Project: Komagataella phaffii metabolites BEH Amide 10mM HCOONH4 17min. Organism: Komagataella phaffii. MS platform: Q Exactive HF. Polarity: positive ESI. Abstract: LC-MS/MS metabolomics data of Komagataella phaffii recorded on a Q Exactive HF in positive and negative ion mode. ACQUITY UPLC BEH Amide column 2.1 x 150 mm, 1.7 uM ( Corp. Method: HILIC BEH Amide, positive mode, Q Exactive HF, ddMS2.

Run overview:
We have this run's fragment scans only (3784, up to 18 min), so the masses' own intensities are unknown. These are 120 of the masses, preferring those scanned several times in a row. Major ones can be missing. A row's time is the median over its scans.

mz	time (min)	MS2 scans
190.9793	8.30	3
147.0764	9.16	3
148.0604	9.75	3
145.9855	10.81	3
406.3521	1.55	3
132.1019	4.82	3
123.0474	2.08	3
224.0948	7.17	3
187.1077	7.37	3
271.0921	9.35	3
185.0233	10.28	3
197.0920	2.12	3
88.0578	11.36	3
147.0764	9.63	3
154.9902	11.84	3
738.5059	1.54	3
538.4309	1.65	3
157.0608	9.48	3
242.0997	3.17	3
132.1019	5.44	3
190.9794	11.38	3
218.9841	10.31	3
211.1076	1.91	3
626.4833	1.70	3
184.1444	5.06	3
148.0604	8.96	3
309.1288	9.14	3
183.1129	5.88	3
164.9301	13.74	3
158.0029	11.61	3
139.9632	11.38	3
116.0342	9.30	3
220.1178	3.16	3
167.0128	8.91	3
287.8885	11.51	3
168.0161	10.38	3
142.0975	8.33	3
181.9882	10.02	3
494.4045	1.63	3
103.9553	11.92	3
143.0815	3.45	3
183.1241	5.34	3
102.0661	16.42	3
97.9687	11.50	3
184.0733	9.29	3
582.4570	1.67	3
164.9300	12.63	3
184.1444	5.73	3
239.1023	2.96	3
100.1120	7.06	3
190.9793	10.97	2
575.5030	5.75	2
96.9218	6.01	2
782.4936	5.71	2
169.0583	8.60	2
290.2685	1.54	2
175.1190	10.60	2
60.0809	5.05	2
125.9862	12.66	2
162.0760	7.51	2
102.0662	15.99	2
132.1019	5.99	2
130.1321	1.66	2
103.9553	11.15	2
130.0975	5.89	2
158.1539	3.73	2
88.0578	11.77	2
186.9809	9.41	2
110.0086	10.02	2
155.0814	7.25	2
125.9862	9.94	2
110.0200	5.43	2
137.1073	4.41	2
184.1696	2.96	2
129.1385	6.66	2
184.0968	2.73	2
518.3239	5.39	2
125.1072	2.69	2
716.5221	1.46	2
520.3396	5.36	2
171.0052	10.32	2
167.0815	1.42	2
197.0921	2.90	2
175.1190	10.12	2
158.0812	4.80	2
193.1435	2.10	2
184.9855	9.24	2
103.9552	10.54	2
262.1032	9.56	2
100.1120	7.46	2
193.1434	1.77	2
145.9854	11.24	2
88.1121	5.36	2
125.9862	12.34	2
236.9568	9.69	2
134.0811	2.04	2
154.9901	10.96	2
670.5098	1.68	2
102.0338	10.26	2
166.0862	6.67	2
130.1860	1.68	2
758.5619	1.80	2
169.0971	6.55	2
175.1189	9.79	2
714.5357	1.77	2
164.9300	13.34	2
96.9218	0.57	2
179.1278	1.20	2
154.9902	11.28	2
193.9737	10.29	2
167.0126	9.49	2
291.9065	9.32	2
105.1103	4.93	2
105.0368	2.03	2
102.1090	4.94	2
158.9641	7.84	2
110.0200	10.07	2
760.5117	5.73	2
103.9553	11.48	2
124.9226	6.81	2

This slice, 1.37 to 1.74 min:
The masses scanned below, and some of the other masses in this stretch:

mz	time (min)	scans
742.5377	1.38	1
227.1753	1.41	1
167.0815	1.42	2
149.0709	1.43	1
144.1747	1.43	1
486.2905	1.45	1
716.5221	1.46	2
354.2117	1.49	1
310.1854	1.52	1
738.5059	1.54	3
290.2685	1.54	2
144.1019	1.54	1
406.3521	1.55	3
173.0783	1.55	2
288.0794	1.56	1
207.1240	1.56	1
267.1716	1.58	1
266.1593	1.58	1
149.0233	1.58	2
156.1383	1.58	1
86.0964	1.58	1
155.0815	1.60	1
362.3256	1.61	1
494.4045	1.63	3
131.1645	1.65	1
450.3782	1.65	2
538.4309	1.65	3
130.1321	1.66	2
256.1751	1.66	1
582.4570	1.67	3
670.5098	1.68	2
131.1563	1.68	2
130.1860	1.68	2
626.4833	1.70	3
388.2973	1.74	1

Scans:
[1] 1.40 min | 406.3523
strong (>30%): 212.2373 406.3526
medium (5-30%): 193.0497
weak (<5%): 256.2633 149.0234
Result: Likely formula C22H47NO5 ([M+H]+, ion C22H48NO5+). Estimated probability 0.97.
Assigned peaks:
- 406.3526 C22H48NO5+ precursor
- 212.2373 C14H30N+
Candidates for C22H47NO5 [M+H]+, with the chance of each:
- 15% CCCCCCCCCCCCNCCOCCOCCOCCOCCO (in silico)
- 85% other

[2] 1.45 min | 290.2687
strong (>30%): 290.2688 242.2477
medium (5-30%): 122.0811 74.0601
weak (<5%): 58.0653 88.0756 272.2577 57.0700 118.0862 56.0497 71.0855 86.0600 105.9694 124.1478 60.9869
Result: Likely formula C16H35NO3 ([M+H]+, ion C16H36NO3+). Estimated probability 0.90. Likely class: Organonitrogen compounds.
Assigned peaks:
- 290.2688 C16H36NO3+ precursor
- 272.2577 C16H34NO2+ (H2O lost)
- 242.2477 C15H32NO+ (CH4O2 lost)
- 122.0811 C4H12NO3+
- 118.0862 C5H12NO2+
- 88.0756 C4H10NO+
- 86.0600 C4H8NO+
- 74.0601 C3H8NO+
- 71.0855 C5H11+
- 58.0653 C3H8N+
- 57.0700 C4H9+
- 56.0497 C3H6N+
Candidates for C16H35NO3 [M+H]+, with the chance of each:
- 49% N,N-bis(2-hydroxyethyl)dodecan-1-amine oxide, CCCCCCCCCCCC[N+]([O-])(CCO)CCO
- 51% other

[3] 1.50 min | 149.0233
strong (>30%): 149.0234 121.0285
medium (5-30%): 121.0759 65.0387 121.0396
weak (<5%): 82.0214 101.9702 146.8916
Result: The ion is C8H5O3+. Estimated probability 1.00.
Assigned peaks:
- 149.0234 C8H5O3+ precursor
- 121.0285 C7H5O2+ (CO lost)
- 65.0387 C5H5+ (C3O3 lost)

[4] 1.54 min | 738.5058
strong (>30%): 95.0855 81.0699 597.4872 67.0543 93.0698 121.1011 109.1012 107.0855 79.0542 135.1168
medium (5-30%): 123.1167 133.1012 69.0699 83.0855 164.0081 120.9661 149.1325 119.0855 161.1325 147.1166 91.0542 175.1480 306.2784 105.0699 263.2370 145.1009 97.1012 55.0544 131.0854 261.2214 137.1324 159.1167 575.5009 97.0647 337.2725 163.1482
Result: Fragments are those of a phosphatidylethanolamine. Mass fits PE 36:5, C41H72NO8P, as [M+H]+. Sum composition; the individual chains are not resolved.
Assigned peaks:
- 597.4872 C39H65O4+
- 306.2784 C20H36NO+
- 263.2370 C18H31O+
- 261.2214 C18H29O+
- 175.1480 C13H19+
- 163.1482 C12H19+
- 161.1325 C12H17+
- 159.1167 C12H15+
- 149.1325 C11H17+
- 147.1166 C11H15+
- 145.1009 C11H13+
- 137.1324 C10H17+
- 135.1168 C10H15+
- 133.1012 C10H13+
- 131.0854 C10H11+
- 123.1167 C9H15+
- 121.1011 C9H13+
- 119.0855 C9H11+
- 109.1012 C8H13+
- 107.0855 C8H11+
- 105.0699 C8H9+
- 97.1012 C7H13+
- 97.0647 C6H9O+
- 95.0855 C7H11+
- 93.0698 C7H9+
- 91.0542 C7H7+
- 83.0855 C6H11+
- 81.0699 C6H9+
- 79.0542 C6H7+
- 69.0699 C5H9+
- 67.0543 C5H7+
- 55.0544 C4H7+

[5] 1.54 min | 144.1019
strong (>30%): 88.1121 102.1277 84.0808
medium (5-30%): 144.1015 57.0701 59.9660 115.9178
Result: The ion is C7H14NO2+. Estimated probability 0.95.
Assigned peaks:
- 144.1015 C7H14NO2+ precursor
- 88.1121 C5H14N+ (C2O2 lost)
- 84.0808 C5H10N+ (C2H4O2 lost)
- 57.0701 C4H9+ (C3H5NO2 lost)

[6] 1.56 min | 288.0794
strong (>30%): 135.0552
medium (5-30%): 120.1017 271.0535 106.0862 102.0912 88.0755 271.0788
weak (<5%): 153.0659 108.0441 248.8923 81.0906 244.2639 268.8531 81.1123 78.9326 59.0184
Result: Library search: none. Ranked ion formulas (unconfirmed): C14H14N3O2S+, score 0.84; C8H15N3NaO7+, score 0.15. Top candidate: [M+H]+ of C14H13N3O2S. If C14H14N3O2S+: assigned product ions: 271.0535 C14H11N2O2S+, 153.0659 C7H9N2O2+, 135.0552 C7H7N2O+. Losses from the precursor: NH3 to 271.0535.

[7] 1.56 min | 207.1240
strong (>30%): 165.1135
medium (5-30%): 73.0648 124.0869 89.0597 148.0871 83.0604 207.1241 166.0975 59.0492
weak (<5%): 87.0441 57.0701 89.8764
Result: The ion is C10H15N4O+. Estimated probability 0.99.
Assigned peaks:
- 207.1241 C10H15N4O+ precursor
- 166.0975 C8H12N3O+ (C2H3N lost)
- 165.1135 C8H13N4+ (C2H2O lost)
- 148.0871 C8H10N3+ (C2H5NO lost)
- 124.0869 C6H10N3+ (C4H5NO lost)
- 83.0604 C4H7N2+
- 73.0648 C4H9O+
- 59.0492 C3H7O+

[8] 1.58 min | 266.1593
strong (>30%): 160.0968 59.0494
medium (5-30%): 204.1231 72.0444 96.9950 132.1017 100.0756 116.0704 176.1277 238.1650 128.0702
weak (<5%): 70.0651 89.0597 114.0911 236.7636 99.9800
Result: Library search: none. Ranked ion formulas (unconfirmed): C11H24NO6+, score 0.90. If C11H24NO6+: assigned ions: 238.1650 C10H24NO5+, 204.1231 C9H18NO4+, 176.1277 C8H18NO3+, 160.0968 C7H14NO3+, 59.0494 C3H7O+.

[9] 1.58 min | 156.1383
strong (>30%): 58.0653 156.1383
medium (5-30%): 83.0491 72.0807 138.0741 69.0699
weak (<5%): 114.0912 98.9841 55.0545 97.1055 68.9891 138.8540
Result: Tentatively Triacetonamine, CC1(C)CC(=O)CC(C)(C)N1 or a related isomer (C9H17NO, [M+H]+). Estimated probability 0.67.
Assigned peaks:
- 156.1383 C9H18NO+ precursor
- 83.0491 C5H7O+ (C4H11N lost)
- 72.0807 C4H10N+ (C5H8O lost)
- 69.0699 C5H9+ (C4H9NO lost)
- 58.0653 C3H8N+ (C6H10O lost)
Candidates for C9H17NO [M+H]+, with the chance of each:
- 42% Triacetonamine, CC1(C)CC(=O)CC(C)(C)N1
- 58% other

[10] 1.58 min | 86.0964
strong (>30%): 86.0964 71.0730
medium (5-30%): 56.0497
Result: The ion is C5H12N+. Estimated probability 1.00.
Assigned peaks:
- 86.0964 C5H12N+ precursor
- 56.0497 C3H6N+ (C2H6 lost)

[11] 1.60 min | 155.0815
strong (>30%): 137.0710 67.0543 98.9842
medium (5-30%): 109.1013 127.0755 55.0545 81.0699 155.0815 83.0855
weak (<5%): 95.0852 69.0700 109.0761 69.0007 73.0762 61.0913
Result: The ion is C7H11N2O2+. Estimated probability 0.99.
Assigned peaks:
- 155.0815 C7H11N2O2+ precursor
- 137.0710 C7H9N2O+ (H2O lost)
- 83.0855 C6H11+ (CN2O2 lost)
- 81.0699 C6H9+ (CH2N2O2 lost)
- 67.0543 C5H7+ (C2H4N2O2 lost)
- 55.0545 C4H7+

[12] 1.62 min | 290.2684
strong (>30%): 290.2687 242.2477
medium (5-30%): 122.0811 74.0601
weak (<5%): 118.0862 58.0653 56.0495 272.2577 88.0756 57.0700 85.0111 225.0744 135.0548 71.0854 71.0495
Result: The ion is C16H36NO3+. Estimated probability 0.99.
Assigned peaks:
- 290.2687 C16H36NO3+ precursor
- 272.2577 C16H34NO2+ (H2O lost)
- 242.2477 C15H32NO+ (CH4O2 lost)
- 122.0811 C4H12NO3+
- 118.0862 C5H12NO2+
- 88.0756 C4H10NO+
- 74.0601 C3H8NO+
- 58.0653 C3H8N+
- 56.0495 C3H6N+

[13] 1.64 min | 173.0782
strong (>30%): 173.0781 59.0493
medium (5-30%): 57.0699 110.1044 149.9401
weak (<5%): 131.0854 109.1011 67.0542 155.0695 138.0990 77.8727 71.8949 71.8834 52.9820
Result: Tentative composition C6H14NaO4+. Estimated probability 0.66.
Assigned peaks:
- 173.0781 C6H14NaO4+ precursor
- 67.0542 C5H7+
- 59.0493 C3H7O+
- 57.0699 C4H9+

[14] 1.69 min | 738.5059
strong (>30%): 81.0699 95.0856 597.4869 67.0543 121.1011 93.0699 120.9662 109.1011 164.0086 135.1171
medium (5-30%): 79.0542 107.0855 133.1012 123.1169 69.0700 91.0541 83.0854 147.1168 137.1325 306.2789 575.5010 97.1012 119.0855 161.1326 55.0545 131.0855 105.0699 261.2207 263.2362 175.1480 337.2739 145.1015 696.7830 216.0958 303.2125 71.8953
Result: PE 36:5, C41H72NO8P, [M+H]+; phosphatidylethanolamine by its class-specific fragments.
Assigned peaks:
- 597.4869 C39H65O4+
- 337.2739 C21H37O3+
- 306.2789 C20H36NO+
- 263.2362 C18H31O+
- 261.2207 C18H29O+
- 175.1480 C13H19+
- 161.1326 C12H17+
- 147.1168 C11H15+
- 145.1015 C11H13+
- 137.1325 C10H17+
- 135.1171 C10H15+
- 133.1012 C10H13+
- 131.0855 C10H11+
- 123.1169 C9H15+
- 121.1011 C9H13+
- 119.0855 C9H11+
- 109.1011 C8H13+
- 107.0855 C8H11+
- 105.0699 C8H9+
- 97.1012 C7H13+
- 95.0856 C7H11+
- 93.0699 C7H9+
- 91.0541 C7H7+
- 83.0854 C6H11+
- 81.0699 C6H9+
- 79.0542 C6H7+
- 69.0700 C5H9+
- 67.0543 C5H7+
- 55.0545 C4H7+

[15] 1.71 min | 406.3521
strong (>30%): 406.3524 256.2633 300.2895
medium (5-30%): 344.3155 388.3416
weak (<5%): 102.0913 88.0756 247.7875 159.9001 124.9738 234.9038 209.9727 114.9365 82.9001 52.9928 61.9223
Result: [M+H]+ of C22H47NO5; probably CCCCCCCCCCCCN(CCO)CCOCCOCCOCCO or a near isomer. Estimated probability 0.70.
Assigned peaks:
- 406.3524 C22H48NO5+ precursor
- 388.3416 C22H46NO4+ (H2O lost)
- 344.3155 C20H42NO3+ (C2H6O2 lost)
- 300.2895 C18H38NO2+
- 256.2633 C16H34NO+

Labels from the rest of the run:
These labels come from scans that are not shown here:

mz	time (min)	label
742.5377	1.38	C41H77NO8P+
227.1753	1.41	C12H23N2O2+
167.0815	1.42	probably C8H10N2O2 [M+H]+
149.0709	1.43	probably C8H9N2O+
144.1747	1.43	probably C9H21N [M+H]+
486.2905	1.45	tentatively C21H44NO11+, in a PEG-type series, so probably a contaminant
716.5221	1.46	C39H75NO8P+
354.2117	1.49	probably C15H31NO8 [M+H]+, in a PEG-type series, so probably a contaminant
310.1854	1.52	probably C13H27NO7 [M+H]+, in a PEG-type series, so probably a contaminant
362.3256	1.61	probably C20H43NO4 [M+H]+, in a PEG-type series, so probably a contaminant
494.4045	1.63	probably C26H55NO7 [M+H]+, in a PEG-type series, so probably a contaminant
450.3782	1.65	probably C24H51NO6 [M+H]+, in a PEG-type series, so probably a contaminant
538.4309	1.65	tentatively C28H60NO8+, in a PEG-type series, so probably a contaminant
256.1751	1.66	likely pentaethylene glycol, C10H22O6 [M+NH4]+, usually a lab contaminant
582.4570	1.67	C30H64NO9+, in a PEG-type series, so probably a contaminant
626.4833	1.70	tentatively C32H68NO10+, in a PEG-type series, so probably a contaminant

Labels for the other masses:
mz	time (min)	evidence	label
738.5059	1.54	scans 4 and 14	PE 36:5, C41H72NO8P [M+H]+
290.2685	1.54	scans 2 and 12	probably C16H35NO3 [M+H]+
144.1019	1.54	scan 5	C7H14NO2+
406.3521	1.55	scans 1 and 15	likely CCCCCCCCCCCCN(CCO)CCOCCOCCOCCO or an isomer, C22H47NO5 [M+H]+, usually a lab contaminant
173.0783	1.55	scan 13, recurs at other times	tentatively C6H14NaO4+ (perhaps background, or a peak's tail)
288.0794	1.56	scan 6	unknown
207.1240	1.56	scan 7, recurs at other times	C10H15N4O+ (perhaps background, or a peak's tail)
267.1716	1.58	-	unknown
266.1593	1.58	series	probably an ethoxylated polymer, in a series with steps of C2H4O
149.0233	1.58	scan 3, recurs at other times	C8H5O3+ (perhaps background, or a peak's tail)
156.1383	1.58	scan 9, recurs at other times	tentatively Triacetonamine or an isomer, C9H17NO [M+H]+, usually a lab contaminant (perhaps background, or a peak's tail)
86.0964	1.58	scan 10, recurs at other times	C5H12N+ (perhaps background, or a peak's tail)
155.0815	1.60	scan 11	C7H11N2O2+
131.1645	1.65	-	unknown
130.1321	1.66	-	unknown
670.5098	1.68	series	probably an ethoxylated polymer, in a series with steps of C2H4O
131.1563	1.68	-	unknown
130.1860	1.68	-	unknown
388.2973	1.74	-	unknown